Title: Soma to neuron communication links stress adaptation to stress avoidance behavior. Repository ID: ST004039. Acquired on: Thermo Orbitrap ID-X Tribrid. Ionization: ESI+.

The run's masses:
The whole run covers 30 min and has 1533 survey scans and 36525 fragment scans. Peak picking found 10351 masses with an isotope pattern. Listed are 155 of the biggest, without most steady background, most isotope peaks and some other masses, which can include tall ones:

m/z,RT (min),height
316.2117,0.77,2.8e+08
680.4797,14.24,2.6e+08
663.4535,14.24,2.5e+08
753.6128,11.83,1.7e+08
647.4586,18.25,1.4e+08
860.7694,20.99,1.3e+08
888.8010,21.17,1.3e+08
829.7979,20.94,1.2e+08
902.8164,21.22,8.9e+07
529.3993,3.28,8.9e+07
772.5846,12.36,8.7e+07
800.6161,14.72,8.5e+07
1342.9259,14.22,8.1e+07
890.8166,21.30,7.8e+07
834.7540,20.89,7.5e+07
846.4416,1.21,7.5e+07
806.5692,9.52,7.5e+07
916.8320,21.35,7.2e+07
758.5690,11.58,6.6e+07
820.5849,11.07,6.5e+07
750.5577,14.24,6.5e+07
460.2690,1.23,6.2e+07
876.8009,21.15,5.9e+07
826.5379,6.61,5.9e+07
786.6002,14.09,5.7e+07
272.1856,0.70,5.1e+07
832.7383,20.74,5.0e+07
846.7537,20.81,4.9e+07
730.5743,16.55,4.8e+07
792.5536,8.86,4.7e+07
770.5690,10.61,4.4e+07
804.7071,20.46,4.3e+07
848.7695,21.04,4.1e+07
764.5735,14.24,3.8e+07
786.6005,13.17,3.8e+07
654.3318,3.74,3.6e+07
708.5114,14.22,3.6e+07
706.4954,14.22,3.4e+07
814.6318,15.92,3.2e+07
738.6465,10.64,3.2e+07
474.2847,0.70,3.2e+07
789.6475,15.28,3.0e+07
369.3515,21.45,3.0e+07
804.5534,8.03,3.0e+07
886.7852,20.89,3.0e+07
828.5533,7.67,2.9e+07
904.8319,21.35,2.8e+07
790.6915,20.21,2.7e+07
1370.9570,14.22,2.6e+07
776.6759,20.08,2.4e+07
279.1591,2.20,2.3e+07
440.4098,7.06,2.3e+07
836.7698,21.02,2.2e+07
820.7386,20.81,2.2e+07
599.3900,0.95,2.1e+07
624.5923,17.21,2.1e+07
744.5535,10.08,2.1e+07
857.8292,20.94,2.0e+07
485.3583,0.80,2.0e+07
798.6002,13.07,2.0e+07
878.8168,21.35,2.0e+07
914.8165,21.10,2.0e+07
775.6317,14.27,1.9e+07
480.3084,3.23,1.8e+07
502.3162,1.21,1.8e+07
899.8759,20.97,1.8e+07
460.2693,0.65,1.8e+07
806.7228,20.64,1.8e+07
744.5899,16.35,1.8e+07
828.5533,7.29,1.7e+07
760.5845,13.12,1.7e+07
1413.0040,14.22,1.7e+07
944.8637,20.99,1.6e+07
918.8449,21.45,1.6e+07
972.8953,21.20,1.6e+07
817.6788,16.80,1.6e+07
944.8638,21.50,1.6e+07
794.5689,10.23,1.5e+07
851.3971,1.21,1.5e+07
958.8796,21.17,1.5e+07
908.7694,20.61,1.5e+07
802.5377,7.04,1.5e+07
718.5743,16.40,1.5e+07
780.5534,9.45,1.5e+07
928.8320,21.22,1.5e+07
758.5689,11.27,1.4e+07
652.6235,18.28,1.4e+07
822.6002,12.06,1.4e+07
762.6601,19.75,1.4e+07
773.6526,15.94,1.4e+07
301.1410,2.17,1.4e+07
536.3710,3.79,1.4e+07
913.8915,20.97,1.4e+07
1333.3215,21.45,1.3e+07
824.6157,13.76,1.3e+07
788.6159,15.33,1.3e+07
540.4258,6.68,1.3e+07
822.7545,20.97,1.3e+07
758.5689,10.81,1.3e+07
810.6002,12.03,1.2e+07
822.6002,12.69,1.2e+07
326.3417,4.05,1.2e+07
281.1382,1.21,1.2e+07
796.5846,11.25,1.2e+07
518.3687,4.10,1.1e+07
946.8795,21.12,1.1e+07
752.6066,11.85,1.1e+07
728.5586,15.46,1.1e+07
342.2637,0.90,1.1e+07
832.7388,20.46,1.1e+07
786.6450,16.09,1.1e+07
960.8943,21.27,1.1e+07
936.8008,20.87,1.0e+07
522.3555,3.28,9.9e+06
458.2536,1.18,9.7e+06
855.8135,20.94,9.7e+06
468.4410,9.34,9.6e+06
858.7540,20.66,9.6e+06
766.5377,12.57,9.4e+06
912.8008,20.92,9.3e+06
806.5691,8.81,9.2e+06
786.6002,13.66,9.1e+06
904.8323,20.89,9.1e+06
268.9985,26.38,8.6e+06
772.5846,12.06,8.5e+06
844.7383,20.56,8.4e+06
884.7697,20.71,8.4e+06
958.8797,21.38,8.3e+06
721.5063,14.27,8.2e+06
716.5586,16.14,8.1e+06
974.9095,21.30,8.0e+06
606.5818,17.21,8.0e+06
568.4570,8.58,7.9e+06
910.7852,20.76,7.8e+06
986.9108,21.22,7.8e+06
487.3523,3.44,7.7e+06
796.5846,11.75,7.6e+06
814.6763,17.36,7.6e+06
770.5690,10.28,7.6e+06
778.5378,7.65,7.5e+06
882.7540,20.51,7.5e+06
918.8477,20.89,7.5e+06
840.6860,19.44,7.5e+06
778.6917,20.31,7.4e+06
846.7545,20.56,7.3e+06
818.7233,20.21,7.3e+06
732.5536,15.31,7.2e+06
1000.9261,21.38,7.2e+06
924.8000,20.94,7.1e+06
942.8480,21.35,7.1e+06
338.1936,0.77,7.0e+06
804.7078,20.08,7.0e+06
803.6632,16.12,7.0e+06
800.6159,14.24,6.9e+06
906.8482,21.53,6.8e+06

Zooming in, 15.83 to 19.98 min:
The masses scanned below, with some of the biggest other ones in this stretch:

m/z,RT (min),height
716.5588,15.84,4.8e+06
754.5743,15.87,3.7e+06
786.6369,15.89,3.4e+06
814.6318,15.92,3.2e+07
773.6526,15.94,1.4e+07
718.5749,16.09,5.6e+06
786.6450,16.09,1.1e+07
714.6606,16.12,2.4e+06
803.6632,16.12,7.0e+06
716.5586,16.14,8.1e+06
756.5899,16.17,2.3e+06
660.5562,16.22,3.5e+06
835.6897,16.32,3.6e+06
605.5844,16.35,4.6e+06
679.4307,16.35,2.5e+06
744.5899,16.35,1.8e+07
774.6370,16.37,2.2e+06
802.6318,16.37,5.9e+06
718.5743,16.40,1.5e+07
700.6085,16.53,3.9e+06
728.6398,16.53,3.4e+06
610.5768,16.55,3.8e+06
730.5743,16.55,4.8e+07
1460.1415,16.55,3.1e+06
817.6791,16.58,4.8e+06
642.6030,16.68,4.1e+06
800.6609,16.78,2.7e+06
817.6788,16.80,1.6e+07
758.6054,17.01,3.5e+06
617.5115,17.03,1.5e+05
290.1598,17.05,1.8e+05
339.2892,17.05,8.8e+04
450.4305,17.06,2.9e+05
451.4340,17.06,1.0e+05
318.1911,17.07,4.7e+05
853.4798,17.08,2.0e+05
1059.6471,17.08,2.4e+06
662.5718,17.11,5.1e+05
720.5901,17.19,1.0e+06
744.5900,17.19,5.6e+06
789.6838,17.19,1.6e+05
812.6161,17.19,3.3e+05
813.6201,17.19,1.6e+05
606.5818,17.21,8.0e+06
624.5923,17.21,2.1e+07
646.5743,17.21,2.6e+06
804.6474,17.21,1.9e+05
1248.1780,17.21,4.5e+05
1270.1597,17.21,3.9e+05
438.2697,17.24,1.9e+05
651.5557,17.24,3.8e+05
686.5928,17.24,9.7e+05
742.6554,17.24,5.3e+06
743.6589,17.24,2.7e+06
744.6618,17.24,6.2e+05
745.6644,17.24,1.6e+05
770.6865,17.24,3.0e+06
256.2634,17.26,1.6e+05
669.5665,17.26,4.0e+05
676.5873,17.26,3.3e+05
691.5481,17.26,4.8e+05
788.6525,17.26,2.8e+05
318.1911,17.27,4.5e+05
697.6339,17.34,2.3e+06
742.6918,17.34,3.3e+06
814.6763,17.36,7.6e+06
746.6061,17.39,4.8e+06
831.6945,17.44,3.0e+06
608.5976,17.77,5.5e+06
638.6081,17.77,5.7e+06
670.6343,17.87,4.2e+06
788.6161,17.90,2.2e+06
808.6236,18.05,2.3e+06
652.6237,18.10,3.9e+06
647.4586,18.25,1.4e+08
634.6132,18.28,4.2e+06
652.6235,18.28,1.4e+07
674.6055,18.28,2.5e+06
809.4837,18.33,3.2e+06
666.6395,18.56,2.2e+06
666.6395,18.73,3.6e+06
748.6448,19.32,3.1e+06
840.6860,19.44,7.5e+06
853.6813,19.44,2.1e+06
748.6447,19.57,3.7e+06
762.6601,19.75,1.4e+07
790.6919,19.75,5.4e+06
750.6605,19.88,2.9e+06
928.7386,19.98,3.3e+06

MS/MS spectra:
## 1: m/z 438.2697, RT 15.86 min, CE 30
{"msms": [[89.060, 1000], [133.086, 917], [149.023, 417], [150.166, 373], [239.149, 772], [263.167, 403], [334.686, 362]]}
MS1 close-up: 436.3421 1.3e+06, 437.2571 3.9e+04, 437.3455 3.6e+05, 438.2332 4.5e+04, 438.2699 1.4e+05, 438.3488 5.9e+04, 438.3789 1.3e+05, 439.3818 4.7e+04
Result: Tentative composition C20H40NO9+. Another ion of the same compound would help confirm this. The spectrum may be mixed.
Fragment ions: 89.060 = C4H9O2+; 133.086 = C6H13O3+; 149.023 = C8H5O3+; 239.149 = C10H23O6+ (C10H17NO3 lost)

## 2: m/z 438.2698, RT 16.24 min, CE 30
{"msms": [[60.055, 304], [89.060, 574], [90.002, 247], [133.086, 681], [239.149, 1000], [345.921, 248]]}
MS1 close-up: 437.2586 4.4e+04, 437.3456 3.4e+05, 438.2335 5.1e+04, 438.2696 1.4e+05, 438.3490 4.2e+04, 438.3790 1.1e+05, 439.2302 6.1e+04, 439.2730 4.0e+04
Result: Tentative composition C20H40NO9+. The call may need more than this one scan. The spectrum may be mixed.
Fragment ions: 89.060 = C4H9O2+; 133.086 = C6H13O3+; 239.149 = C10H23O6+ (C10H17NO3 lost)

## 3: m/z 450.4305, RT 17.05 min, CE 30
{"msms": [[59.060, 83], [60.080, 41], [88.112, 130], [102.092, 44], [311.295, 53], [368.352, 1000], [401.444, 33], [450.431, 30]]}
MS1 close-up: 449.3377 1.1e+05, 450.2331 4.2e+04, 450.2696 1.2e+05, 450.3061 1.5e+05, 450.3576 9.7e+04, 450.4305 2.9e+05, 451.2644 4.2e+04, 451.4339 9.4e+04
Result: Tentative composition C29H56NO2+. The spectrum may be mixed.
Fragment ions: 60.080 = C3H10N+; 88.112 = C5H14N+; 102.092 = C5H12NO+; 368.352 = C23H46NO2+ (C6H10 lost); 450.431 = C29H56NO2+ (precursor)

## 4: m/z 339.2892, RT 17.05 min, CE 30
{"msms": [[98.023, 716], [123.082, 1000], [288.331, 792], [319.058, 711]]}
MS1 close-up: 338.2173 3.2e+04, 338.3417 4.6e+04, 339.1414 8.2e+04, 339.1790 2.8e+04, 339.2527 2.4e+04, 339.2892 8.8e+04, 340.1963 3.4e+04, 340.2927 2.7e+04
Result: Composition C21H39O3+; not identified further. This scan alone may not settle the call. Some main peaks are unassigned, so the spectrum may be mixed. The spectrum may be mixed.

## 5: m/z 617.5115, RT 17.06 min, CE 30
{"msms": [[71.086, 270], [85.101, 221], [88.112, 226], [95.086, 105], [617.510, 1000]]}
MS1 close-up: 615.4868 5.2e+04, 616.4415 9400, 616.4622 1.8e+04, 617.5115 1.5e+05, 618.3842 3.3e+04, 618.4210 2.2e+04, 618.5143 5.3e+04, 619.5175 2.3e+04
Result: Tentative composition C37H70NaO5+.
Fragment ions: 71.086 = C5H11+; 85.101 = C6H13+; 95.086 = C7H11+; 617.510 = C37H70NaO5+ (precursor)

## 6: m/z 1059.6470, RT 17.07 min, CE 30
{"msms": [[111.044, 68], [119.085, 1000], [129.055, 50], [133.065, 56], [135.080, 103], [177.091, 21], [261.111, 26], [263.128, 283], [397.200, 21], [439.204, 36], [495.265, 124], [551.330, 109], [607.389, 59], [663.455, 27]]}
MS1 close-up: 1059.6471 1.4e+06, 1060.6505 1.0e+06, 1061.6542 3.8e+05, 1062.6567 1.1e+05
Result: Small ions: 135.080 C9H11O+, 119.085 C9H11+, 111.044 C6H7O2+. No confident formula. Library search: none.

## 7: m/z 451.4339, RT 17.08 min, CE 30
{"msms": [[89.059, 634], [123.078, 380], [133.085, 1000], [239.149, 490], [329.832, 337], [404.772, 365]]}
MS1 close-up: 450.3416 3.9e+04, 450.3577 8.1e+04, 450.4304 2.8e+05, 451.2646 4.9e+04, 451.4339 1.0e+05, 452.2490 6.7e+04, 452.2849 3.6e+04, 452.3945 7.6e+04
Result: Composition C29H56NO2+; not identified further. What was isolated is the M+1 isotope of that ion. The spectrum may be mixed.

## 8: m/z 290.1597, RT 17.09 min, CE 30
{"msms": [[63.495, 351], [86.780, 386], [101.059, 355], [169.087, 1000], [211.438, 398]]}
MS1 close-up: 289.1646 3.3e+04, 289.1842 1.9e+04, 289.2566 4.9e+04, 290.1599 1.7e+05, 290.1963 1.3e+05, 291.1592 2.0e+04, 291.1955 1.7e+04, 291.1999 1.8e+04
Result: Composition C13H24NO6+; not identified further. This scan alone may not settle the call.

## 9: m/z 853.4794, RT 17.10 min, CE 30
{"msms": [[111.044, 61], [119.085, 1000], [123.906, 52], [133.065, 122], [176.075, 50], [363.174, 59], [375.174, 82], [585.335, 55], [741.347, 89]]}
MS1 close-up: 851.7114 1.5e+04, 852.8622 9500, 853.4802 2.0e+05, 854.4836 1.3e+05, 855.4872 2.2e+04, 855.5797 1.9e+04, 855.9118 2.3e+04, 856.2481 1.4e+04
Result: Small ions: 119.085 C9H11+, 111.044 C6H7O2+. No confident formula. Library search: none.

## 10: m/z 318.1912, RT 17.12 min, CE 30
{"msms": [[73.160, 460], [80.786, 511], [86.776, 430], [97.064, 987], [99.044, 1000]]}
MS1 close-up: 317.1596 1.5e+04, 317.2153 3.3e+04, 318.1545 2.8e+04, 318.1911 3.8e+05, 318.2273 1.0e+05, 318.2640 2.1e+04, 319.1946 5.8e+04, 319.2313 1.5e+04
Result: Tentative composition C15H28NO6+.
Fragment ions: 97.064 = C6H9O+; 99.044 = C5H7O2+

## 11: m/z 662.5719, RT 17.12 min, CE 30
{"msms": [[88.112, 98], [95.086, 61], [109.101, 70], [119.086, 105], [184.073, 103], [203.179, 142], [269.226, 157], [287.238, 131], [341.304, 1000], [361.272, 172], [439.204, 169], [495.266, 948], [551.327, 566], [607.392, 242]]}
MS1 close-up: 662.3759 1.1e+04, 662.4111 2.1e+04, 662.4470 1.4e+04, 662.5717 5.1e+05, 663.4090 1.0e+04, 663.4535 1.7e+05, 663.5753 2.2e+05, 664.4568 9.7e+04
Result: Tentative composition C41H76NO5+.

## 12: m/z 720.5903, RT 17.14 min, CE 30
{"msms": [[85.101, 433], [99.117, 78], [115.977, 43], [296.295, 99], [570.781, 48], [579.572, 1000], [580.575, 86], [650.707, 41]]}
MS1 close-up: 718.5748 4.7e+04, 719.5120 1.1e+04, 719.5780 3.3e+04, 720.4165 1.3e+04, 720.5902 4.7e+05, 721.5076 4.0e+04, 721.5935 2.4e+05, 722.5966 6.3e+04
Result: Composition C40H83NO7P+; not identified further. Likely class: Glycerophospholipids.
Fragment ions: 85.101 = C6H13+; 99.117 = C7H15+; 296.295 = C19H38NO+; 579.572 = C38H75O3+ (C2H8NO4P lost)

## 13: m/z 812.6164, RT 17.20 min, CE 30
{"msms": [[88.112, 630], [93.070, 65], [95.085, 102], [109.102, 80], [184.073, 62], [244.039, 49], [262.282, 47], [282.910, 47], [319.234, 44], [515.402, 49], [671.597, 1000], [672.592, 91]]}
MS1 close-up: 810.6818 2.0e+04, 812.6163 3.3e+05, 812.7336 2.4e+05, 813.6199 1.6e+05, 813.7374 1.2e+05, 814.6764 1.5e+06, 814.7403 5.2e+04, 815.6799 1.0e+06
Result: Composition C46H87NO8P+; not identified further. Likely class: Glycerophospholipids.
Fragment ions: 88.112 = C5H14N+; 93.070 = C7H9+; 95.085 = C7H11+; 109.102 = C8H13+; 184.073 = C5H15NO4P+; 671.597 = C44H79O4+ (C2H8NO4P lost); 672.592 = C43H78NO4+ (C3H9O4P lost)

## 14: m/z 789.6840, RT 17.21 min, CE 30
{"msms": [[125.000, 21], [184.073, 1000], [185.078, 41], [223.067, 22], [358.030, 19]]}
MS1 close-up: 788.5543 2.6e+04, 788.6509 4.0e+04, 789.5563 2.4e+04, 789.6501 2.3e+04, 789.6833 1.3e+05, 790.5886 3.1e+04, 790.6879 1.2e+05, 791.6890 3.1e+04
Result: Fragments are those of a sphingomyelin. Mass fits SM 40:0;O2, C45H93N2O6P, as [M+H]+.
Fragment ions: 184.073 = C5H15NO4P+

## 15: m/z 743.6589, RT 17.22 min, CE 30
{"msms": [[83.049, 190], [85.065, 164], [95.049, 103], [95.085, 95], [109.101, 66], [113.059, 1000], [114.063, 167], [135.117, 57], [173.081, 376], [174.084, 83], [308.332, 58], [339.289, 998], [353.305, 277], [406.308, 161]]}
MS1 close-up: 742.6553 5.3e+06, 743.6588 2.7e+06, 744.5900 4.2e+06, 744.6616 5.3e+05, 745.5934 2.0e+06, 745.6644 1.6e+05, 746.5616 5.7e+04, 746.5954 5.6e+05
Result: Small ions: 173.081 C8H13O4+, 135.117 C10H15+, 113.059 C6H9O2+, 109.101 C8H13+, 95.085 C7H11+, 95.049 C6H7O+, 85.065 C5H9O+, 83.049 C5H7O+. No confident formula. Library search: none.

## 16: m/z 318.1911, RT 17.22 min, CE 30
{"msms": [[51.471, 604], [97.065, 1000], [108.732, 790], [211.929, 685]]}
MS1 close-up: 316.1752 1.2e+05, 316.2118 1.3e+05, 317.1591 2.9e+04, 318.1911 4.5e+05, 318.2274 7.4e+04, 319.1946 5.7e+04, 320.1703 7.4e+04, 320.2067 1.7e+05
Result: Tentative composition C15H28NO6+. This scan alone may not settle the call. Some main peaks are unassigned, so the spectrum may be mixed.

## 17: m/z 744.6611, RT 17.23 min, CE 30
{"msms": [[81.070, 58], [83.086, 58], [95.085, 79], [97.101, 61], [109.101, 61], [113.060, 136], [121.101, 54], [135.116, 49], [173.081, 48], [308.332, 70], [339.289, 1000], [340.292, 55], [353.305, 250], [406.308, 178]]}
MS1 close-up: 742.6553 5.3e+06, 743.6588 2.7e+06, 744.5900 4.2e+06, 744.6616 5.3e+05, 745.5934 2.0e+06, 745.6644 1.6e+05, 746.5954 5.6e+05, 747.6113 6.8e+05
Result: Small ions: 121.101 C9H13+, 113.060 C6H9O2+, 109.101 C8H13+, 97.101 C7H13+, 95.085 C7H11+, 83.086 C6H11+, 81.070 C6H9+. Ranked ion formulas (unconfirmed): C46H86N3O4+ 0.20. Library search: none. The spectrum may be mixed.

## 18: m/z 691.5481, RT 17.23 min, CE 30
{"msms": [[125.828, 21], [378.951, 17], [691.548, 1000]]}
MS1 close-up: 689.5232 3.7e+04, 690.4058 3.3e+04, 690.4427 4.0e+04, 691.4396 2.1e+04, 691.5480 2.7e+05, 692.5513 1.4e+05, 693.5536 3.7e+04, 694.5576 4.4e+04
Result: Composition C40H76NaO7+; not identified further. Another ion of the same compound would help confirm this.

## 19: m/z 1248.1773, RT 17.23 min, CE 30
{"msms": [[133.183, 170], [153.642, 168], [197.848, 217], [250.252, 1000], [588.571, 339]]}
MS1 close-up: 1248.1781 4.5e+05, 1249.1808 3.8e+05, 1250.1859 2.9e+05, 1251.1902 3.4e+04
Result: Probably Cer 39:1;O3, C39H77NO4, as [2M+H]+. Another ion of the same compound would help confirm this.
Fragment ions: 250.252 = C17H32N+

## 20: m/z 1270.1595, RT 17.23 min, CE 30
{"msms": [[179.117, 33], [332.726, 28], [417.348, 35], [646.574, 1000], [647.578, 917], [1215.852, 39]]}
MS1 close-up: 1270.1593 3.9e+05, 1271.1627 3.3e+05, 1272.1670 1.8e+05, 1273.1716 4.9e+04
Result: Elutes with scan 19, and the two masses fit one molecule, C39H77NO4, as [2M+H]+ there and [2M+Na]+ here. So this ion is probably C78H154N2NaO8+.

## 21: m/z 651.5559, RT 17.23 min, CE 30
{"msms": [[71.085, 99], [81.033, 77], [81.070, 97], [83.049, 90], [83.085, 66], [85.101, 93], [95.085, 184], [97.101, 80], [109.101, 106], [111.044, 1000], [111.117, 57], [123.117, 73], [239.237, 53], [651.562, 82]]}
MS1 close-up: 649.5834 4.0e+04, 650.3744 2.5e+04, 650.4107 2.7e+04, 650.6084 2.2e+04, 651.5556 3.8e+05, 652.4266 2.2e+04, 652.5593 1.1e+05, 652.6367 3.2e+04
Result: Composition C40H75O6+; not identified further.
Fragment ions: 71.085 = C5H11+; 81.033 = C5H5O+; 81.070 = C6H9+; 83.049 = C5H7O+; 83.085 = C6H11+; 85.101 = C6H13+; 95.085 = C7H11+; 97.101 = C7H13+; 109.101 = C8H13+; 111.044 = C6H7O2+; 111.117 = C8H15+; 123.117 = C9H15+; 239.237 = C16H31O+; 651.562 = C40H75O6+ (precursor)

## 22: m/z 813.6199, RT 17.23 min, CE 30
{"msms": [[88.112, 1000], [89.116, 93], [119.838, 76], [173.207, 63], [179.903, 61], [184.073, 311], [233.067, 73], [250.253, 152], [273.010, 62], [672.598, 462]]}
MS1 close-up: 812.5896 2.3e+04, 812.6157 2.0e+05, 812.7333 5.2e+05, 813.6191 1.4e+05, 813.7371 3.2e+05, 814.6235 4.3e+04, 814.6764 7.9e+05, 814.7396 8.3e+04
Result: Tentative composition C46H87NO8P+. What was isolated is the M+1 isotope of that ion. The spectrum may be mixed.

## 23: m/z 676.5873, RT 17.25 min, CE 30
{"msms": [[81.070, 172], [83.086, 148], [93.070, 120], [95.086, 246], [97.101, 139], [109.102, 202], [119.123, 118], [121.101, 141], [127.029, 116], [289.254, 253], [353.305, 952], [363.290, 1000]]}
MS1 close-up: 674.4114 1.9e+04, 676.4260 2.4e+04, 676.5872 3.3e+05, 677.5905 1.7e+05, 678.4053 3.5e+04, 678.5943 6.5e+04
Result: C42H78NO5+; most likely C42H74O5 as [M+NH4]+. No structure assigned. Likely class: Glycerolipids.
Fragment ions: 81.070 = C6H9+; 83.086 = C6H11+; 93.070 = C7H9+; 95.086 = C7H11+; 97.101 = C7H13+; 109.102 = C8H13+; 121.101 = C9H13+; 353.305 = C22H41O3+; 363.290 = C23H39O3+

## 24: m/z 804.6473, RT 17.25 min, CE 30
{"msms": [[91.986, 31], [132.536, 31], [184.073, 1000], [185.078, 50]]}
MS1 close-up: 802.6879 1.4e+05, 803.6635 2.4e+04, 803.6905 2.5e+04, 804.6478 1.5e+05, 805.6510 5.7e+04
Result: Composition C45H91NO8P+; not identified further. Likely class: Glycerophospholipids.
Fragment ions: 184.073 = C5H15NO4P+

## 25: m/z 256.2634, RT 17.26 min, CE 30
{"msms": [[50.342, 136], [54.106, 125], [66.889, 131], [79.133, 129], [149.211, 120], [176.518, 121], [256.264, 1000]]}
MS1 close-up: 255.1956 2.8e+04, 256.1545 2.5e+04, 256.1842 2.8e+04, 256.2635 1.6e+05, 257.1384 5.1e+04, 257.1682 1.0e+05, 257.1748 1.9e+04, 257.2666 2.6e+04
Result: Tentative composition C16H34NO+. May be an in-source fragment.

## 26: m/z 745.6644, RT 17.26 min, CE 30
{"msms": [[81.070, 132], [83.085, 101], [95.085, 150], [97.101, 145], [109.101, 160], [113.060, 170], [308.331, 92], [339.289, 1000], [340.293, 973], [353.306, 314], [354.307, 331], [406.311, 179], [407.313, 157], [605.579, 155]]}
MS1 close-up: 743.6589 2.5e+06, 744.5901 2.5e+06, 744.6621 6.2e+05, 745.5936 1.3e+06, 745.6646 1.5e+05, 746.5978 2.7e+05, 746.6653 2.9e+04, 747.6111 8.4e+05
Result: Small ions: 113.060 C6H9O2+, 109.101 C8H13+, 97.101 C7H13+, 95.085 C7H11+, 83.085 C6H11+, 81.070 C6H9+. No confident formula. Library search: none. The spectrum may be mixed.

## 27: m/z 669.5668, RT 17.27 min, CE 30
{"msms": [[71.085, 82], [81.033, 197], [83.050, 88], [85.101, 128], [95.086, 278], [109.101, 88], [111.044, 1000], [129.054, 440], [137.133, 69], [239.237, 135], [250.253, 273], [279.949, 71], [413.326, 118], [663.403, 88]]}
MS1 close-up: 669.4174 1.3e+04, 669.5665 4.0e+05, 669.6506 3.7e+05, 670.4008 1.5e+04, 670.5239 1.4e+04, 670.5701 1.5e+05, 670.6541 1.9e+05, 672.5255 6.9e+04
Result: Elutes with scan 18, and together they fit one molecule, C40H76O7, as [M+Na]+ there and [M+H]+ here. The ion is then C40H77O7+.
Fragment ions: 71.085 = C5H11+; 81.033 = C5H5O+; 83.050 = C5H7O+; 85.101 = C6H13+; 95.086 = C7H11+; 109.101 = C8H13+; 111.044 = C6H7O2+; 129.054 = C6H9O3+; 239.237 = C16H31O+; 413.326 = C24H45O5+

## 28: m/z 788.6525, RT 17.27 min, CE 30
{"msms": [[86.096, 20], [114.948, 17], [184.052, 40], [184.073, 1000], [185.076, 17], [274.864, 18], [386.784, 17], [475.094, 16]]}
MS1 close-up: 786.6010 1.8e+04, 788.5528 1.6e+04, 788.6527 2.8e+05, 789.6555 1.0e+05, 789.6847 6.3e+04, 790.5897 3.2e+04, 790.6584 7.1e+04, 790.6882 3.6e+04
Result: [M+H]+ of PC O-37:1, C45H90NO7P (rule-based lipid annotation).
Fragment ions: 184.073 = C5H15NO4P+

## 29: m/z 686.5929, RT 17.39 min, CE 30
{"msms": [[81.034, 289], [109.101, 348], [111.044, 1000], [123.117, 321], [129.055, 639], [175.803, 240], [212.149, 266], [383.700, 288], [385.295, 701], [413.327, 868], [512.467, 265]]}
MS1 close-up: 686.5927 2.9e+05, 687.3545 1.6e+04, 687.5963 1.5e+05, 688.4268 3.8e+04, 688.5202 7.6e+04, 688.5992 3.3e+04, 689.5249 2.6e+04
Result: Comes out with scan 27, and the two masses fit one molecule, C40H76O7, as [M+H]+ there and [M+NH4]+ here. That would make the ion C40H80NO7+.
Fragment ions: 81.034 = C5H5O+; 109.101 = C8H13+; 111.044 = C6H7O2+; 123.117 = C9H15+; 129.055 = C6H9O3+; 385.295 = C22H41O5+; 512.467 = C31H62NO4+ (C9H18O3 lost)

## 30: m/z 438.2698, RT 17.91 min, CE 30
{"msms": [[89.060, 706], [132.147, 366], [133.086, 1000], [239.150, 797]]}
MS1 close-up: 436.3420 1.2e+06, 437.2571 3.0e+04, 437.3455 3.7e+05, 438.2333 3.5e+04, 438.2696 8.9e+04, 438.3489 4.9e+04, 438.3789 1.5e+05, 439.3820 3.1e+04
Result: Tentative composition C20H40NO9+. The call may need more than this one scan. The spectrum may be mixed.
Fragment ions: 89.060 = C4H9O2+; 133.086 = C6H13O3+

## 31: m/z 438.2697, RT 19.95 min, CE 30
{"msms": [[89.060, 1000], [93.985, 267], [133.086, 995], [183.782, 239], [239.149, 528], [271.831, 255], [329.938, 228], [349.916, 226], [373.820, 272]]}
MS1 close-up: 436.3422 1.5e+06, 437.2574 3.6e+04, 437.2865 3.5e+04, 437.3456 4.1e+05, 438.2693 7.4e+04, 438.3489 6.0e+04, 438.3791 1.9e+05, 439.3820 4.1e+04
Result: Tentative composition C20H40NO9+. The call may need more than this one scan. The spectrum may be mixed.
Fragment ions: 89.060 = C4H9O2+; 133.086 = C6H13O3+; 239.149 = C10H23O6+ (C10H17NO3 lost)

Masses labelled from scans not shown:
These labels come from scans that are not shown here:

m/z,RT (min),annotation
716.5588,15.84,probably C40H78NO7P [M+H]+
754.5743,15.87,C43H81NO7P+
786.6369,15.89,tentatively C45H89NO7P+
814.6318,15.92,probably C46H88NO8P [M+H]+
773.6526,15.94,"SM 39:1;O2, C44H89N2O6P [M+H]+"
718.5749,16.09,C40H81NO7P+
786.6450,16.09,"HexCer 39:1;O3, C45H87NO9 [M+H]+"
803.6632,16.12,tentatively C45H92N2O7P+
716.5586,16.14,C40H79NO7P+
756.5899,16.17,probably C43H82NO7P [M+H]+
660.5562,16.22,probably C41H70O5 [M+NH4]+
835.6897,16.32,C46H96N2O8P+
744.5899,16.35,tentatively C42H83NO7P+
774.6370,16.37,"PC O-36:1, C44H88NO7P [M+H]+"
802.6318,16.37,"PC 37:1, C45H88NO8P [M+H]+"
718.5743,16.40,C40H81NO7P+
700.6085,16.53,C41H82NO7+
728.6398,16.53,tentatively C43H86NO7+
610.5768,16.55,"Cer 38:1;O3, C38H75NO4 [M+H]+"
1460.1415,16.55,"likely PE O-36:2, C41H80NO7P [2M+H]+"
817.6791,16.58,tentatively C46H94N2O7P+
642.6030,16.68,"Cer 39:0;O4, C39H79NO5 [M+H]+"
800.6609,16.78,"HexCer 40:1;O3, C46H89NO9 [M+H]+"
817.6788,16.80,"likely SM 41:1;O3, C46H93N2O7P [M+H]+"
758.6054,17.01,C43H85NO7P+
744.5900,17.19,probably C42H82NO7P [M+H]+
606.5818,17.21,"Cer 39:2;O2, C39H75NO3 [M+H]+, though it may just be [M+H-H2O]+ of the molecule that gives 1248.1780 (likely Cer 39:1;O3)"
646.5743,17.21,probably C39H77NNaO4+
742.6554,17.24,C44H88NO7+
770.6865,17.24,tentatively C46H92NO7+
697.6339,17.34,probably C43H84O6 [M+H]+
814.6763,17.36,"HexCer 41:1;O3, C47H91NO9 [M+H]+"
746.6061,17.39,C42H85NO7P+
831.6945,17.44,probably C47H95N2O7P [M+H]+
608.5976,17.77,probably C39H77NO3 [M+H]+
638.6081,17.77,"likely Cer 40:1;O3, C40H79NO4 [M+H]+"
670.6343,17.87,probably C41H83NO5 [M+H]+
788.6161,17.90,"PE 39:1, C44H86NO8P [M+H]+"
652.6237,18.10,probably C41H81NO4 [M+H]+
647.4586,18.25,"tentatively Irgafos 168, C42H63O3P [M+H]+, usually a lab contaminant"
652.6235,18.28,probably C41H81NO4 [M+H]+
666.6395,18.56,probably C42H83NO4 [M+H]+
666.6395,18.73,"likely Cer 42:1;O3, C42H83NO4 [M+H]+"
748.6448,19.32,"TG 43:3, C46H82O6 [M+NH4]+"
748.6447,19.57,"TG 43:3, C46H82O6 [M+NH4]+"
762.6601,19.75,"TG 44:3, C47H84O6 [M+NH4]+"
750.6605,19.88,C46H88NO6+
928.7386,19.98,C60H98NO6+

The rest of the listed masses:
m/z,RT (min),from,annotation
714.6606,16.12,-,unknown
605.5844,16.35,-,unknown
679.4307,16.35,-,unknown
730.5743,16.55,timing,probably [M+H]+ of the molecule that gives 1460.1415 (likely PE O-36:2)
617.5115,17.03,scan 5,tentatively C37H70NaO5+
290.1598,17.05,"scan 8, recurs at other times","probably C13H24NO6+ (perhaps background, or a peak's tail)"
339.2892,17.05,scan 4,probably C21H39O3+ (the spectrum may be mixed)
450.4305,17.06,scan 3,tentatively C29H56NO2+ (the spectrum may be mixed)
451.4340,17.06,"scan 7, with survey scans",probably an isotope peak of 450.4305
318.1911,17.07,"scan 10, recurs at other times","tentatively C15H28NO6+ (perhaps background, or a peak's tail)"
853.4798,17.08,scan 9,unknown
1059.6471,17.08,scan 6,unknown
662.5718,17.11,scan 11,tentatively C41H76NO5+
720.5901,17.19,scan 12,C40H83NO7P+
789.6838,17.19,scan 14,"SM 40:0;O2, C45H93N2O6P [M+H]+"
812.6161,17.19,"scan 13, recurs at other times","C46H87NO8P+ (perhaps background, or a peak's tail)"
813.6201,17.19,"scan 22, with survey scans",probably an isotope peak of 812.6161
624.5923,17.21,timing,probably [M+H]+ of the molecule that gives 1248.1780 (likely Cer 39:1;O3)
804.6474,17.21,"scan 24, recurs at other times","C45H91NO8P+ (perhaps background, or a peak's tail)"
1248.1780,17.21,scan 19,"likely Cer 39:1;O3, C39H77NO4 [2M+H]+"
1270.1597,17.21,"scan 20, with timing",probably [2M+Na]+ of the molecule that gives 1248.1780 (likely Cer 39:1;O3)
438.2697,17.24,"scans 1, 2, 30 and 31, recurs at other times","tentatively C20H40NO9+ (the spectrum may be mixed) (perhaps background, or a peak's tail)"
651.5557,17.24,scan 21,C40H75O6+
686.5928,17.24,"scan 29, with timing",probably [M+NH4]+ of the molecule that gives 669.5665 (C40H76O7)
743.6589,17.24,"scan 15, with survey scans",probably an isotope peak of 742.6554
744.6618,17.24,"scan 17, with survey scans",probably an isotope peak of 742.6554
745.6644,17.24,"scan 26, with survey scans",probably an isotope peak of 742.6554
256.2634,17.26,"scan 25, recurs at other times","tentatively C16H34NO+ (perhaps background, or a peak's tail)"
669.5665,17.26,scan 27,probably C40H76O7 [M+H]+
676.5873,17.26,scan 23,probably C42H74O5 [M+NH4]+
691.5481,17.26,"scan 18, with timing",probably [M+Na]+ of the molecule that gives 669.5665 (C40H76O7)
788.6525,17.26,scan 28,"PC O-37:1, C45H90NO7P [M+H]+"
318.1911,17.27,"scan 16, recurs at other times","tentatively C15H28NO6+ (the spectrum may be mixed) (perhaps background, or a peak's tail)"
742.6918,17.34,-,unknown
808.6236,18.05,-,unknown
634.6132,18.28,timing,probably [M+H-H2O]+ of the molecule that gives 652.6235 (C41H81NO4)
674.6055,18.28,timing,probably [M+Na]+ of the molecule that gives 652.6235 (C41H81NO4)
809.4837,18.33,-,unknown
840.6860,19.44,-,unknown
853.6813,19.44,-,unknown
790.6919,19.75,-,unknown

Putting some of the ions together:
- At 16.55 min, 2 masses probably come from one molecule, likely PE O-36:2 (C41H80NO7P): 1460.1415 [2M+H]+ and 730.5743 [M+H]+.
- At 17.21 min, 3 masses probably come from one molecule, likely Cer 39:1;O3 (C39H77NO4): 1248.1780 [2M+H]+, 624.5923 [M+H]+ and 1270.1597 [2M+Na]+.
- At 17.26 min, 3 masses probably come from one molecule, C40H76O7: 669.5665 [M+H]+, 691.5481 [M+Na]+ and 686.5928 [M+NH4]+.
- At 18.28 min, 3 masses probably come from one molecule, C41H81NO4: 652.6235 [M+H]+, 674.6055 [M+Na]+ and 634.6132 [M+H-H2O]+.